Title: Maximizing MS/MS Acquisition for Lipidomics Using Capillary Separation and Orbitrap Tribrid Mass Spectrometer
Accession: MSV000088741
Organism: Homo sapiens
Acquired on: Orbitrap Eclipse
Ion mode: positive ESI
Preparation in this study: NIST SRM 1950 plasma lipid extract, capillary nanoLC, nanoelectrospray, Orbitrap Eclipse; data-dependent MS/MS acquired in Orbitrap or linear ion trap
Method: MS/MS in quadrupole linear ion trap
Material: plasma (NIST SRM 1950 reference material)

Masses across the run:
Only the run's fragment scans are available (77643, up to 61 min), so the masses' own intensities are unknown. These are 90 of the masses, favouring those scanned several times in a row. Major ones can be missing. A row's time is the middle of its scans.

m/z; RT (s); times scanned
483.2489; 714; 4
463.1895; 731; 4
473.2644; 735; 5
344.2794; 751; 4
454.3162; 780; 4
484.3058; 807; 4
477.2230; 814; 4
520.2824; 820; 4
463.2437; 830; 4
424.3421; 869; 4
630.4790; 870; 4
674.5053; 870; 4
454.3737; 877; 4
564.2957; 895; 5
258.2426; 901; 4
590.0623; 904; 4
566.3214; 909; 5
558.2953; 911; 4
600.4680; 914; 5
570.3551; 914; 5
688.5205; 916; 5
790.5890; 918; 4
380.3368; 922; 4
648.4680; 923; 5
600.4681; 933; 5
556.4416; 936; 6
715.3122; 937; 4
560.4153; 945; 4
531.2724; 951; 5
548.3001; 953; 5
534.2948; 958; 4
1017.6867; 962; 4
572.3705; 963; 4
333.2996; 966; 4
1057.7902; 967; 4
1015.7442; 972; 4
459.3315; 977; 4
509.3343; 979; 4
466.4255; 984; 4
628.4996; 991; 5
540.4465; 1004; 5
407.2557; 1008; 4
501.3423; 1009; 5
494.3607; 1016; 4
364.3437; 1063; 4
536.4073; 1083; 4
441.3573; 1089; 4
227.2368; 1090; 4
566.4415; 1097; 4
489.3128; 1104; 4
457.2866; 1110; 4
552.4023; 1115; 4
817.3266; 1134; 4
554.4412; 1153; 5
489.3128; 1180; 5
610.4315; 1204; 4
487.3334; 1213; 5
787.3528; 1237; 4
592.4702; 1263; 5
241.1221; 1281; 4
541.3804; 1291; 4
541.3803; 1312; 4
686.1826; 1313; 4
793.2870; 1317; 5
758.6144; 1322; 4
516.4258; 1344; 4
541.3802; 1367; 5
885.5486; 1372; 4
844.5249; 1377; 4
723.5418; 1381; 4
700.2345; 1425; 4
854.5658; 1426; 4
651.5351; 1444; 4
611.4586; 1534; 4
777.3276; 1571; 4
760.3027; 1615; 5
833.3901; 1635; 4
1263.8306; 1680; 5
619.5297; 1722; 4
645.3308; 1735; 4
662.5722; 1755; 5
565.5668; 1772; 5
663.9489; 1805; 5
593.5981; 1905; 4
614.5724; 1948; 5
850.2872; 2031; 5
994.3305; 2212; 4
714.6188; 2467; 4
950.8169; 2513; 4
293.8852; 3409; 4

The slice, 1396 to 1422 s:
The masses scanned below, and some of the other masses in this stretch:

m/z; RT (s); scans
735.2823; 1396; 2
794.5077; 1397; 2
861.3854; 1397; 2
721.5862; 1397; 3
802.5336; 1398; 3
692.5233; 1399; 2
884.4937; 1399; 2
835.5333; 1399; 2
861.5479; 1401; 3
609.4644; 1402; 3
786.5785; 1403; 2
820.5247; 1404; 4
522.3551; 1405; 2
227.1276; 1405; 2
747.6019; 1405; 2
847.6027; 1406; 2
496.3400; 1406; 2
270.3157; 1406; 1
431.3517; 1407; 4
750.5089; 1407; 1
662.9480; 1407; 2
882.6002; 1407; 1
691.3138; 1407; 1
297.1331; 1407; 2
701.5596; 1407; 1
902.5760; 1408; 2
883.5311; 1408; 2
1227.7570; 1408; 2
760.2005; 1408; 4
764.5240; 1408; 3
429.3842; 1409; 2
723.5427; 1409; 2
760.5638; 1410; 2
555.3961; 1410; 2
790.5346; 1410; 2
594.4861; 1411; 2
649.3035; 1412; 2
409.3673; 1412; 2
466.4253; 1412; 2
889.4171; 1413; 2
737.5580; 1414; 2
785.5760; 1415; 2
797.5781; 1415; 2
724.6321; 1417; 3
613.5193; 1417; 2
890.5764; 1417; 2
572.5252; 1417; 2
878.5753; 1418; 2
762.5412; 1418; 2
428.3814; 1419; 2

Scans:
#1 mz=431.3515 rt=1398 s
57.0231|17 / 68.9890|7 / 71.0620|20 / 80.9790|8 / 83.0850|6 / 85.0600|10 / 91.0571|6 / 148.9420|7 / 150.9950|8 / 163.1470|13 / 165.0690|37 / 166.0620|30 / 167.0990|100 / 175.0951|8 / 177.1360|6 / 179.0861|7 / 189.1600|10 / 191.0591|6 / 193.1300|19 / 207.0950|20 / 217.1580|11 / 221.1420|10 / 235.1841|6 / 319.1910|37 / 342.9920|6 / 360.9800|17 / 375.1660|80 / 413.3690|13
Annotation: Best ion formula, uncertain: C28H47O3+. This scan alone may not settle the call. Much of the strong signal is not assigned to this ion.

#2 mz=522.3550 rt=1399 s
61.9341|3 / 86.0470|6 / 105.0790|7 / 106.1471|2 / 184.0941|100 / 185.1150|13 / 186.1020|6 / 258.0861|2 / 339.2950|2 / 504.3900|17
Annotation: Composition C26H53NO7P+; not identified further. This scan alone may not settle the call.

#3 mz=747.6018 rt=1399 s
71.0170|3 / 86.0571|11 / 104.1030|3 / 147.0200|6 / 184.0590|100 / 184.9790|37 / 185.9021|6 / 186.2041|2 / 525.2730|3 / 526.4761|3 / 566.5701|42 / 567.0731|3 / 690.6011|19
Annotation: Tentatively the lipid PE O-36:2 (C41H80NO7P, [M+NH4]+). Estimated probability 0.57.
Annotated peaks:
  147.0200 = C5H8O3P+
  184.0590 = C8H10NO4+

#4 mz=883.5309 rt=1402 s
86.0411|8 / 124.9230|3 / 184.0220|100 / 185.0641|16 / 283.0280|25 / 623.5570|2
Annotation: Best ion formula, uncertain: C45H81NaO13P+. This ion alone may not settle the call.

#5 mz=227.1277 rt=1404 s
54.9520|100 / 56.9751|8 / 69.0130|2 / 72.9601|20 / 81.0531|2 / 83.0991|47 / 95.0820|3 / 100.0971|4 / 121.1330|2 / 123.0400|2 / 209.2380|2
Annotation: Composition C12H19O4+; not identified further. This scan alone may not settle the call. Much of the strong signal is not assigned to this ion.

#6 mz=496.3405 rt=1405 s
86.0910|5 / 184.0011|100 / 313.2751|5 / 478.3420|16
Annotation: Best ion formula, uncertain: C24H51NO7P+. This scan alone may not settle the call.

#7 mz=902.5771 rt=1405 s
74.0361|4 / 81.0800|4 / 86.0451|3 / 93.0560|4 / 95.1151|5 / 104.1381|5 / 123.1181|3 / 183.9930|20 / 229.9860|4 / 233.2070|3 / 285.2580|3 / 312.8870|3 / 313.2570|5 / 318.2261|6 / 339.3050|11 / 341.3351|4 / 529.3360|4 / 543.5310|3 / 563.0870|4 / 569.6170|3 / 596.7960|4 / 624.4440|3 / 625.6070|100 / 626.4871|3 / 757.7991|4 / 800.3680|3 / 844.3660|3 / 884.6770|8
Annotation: Best ion formula, uncertain: C47H85NO13P+. This scan alone may not settle the call.

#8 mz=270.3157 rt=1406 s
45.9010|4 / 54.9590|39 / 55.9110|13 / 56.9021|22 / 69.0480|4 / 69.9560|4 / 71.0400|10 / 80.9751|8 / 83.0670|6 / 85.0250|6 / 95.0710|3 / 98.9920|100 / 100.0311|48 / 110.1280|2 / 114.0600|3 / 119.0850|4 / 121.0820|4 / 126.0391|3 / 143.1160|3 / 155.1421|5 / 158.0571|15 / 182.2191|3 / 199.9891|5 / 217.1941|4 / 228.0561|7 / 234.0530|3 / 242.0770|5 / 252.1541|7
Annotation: Best ion formula, uncertain: C18H40N+. Much of the strong signal is not assigned to this ion.

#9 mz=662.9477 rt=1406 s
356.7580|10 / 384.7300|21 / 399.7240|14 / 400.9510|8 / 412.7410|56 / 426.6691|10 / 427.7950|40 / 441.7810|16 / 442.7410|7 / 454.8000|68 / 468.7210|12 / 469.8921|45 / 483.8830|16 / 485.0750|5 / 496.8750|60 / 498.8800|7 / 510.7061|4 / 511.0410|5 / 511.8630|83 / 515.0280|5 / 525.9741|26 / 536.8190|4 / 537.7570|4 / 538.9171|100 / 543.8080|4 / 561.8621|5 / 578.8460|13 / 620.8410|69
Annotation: Likely inorganic or metal-containing ion. Estimated probability 0.65.

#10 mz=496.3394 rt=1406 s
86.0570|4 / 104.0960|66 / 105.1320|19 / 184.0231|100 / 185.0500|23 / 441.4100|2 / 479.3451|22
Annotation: Best ion formula, uncertain: C24H51NO7P+.

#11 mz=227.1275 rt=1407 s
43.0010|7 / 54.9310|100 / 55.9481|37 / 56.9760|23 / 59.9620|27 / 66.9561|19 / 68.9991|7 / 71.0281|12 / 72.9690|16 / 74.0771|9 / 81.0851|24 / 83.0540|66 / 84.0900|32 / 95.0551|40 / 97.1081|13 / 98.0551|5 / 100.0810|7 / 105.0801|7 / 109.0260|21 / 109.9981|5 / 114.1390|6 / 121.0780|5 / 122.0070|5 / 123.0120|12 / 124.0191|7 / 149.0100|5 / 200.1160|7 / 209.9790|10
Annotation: Best ion formula, uncertain: C12H19O4+. This scan alone may not settle the call. Much of the strong signal is not assigned to this ion.

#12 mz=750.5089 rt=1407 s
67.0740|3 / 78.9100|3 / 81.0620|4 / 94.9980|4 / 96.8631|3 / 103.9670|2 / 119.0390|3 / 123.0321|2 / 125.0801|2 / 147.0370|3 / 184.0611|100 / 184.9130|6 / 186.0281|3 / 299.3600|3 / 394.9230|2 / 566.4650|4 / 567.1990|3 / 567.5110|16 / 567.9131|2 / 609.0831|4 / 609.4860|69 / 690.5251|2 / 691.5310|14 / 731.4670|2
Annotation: [M+H]+ of PE 37:6, C42H72NO8P (rule-based lipid annotation).
Annotated peaks:
  567.5110 = C39H67O2+ (loss of C3H6NO6P)
  609.4860 = C40H65O4+ (loss of C2H8NO4P)

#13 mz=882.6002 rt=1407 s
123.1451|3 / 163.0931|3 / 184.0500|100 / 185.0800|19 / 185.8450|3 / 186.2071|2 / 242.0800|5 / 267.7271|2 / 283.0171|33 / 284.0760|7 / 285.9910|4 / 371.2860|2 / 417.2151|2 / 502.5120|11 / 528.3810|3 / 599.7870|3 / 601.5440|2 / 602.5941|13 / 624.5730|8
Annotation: Best ion formula, uncertain: C52H85NO8P+.

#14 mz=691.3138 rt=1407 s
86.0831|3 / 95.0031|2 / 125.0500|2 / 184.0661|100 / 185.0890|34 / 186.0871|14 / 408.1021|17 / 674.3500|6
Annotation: Candidate ion formulas, none certain: C35H46F3N4O5S+, score 0.10.

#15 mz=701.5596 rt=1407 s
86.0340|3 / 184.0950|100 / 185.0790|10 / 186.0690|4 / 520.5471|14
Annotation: Best ion formula, uncertain: C39H78N2O6P+. This ion alone may not settle the call.

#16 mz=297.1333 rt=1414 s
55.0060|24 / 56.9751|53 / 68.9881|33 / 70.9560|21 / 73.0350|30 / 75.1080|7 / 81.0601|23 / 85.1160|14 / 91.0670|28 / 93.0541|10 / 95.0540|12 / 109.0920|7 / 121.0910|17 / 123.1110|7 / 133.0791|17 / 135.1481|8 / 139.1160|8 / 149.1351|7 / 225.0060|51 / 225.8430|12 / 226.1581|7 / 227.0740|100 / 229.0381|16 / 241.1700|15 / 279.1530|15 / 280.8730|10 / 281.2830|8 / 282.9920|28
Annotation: No confident match or formula.

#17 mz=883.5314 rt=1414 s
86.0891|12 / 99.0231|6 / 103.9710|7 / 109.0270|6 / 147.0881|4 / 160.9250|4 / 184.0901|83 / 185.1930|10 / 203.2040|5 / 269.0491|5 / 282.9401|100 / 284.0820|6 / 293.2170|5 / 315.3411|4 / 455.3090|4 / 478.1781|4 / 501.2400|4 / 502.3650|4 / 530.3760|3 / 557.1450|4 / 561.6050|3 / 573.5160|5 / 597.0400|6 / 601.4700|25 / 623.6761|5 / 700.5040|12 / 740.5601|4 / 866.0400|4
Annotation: Best ion formula, uncertain: C45H81NaO13P+. This ion alone may not settle the call.

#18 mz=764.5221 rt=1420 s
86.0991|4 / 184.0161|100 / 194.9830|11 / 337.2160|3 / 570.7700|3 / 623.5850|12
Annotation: Best ion formula, uncertain: C43H75NO8P+. This scan alone may not settle the call. Estimated probability 0.59.
Annotated peaks:
  184.0161 = C7H7NO3P+

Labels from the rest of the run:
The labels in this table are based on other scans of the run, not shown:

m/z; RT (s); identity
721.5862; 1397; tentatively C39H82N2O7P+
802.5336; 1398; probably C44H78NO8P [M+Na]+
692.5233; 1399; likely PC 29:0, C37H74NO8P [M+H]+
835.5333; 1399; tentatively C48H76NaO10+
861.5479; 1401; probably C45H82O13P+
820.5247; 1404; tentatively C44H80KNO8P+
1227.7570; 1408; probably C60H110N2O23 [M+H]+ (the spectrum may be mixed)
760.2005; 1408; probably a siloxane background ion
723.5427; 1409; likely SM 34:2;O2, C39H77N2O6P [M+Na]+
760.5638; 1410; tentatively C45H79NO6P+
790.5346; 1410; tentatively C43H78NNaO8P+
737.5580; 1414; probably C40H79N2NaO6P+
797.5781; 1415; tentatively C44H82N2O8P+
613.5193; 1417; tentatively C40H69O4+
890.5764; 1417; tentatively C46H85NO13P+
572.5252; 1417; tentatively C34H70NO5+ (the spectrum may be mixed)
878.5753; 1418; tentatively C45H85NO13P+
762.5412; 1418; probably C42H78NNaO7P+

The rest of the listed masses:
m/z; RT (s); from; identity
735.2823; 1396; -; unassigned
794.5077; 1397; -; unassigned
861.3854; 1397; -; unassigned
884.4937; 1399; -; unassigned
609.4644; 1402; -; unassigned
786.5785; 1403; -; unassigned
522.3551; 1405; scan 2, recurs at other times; probably C26H53NO7P+ (perhaps background, or a peak's tail)
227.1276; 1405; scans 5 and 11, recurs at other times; probably C12H19O4+ (the spectrum may be mixed) (perhaps background, or a peak's tail)
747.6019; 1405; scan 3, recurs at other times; tentatively PE O-36:2, C41H80NO7P [M+NH4]+ (perhaps background, or a peak's tail)
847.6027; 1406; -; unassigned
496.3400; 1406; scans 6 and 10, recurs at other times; tentatively C24H51NO7P+ (perhaps background, or a peak's tail)
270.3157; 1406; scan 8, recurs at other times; tentatively C18H40N+ (the spectrum may be mixed) (perhaps background, or a peak's tail)
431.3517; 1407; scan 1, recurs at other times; tentatively C28H47O3+ (the spectrum may be mixed) (perhaps background, or a peak's tail)
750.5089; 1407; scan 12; PE 37:6, C42H72NO8P [M+H]+
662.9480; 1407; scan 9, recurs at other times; probably an inorganic or metal-containing ion (perhaps background, or a peak's tail)
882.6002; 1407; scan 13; tentatively C52H85NO8P+
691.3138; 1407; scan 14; unassigned
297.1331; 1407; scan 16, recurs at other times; unassigned (perhaps background, or a peak's tail)
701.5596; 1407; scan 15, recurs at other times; tentatively C39H78N2O6P+ (perhaps background, or a peak's tail)
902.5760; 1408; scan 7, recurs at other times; tentatively C47H85NO13P+ (perhaps background, or a peak's tail)
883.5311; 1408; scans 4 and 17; tentatively C45H81NaO13P+
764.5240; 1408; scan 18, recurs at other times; tentatively C43H75NO8P+ (perhaps background, or a peak's tail)
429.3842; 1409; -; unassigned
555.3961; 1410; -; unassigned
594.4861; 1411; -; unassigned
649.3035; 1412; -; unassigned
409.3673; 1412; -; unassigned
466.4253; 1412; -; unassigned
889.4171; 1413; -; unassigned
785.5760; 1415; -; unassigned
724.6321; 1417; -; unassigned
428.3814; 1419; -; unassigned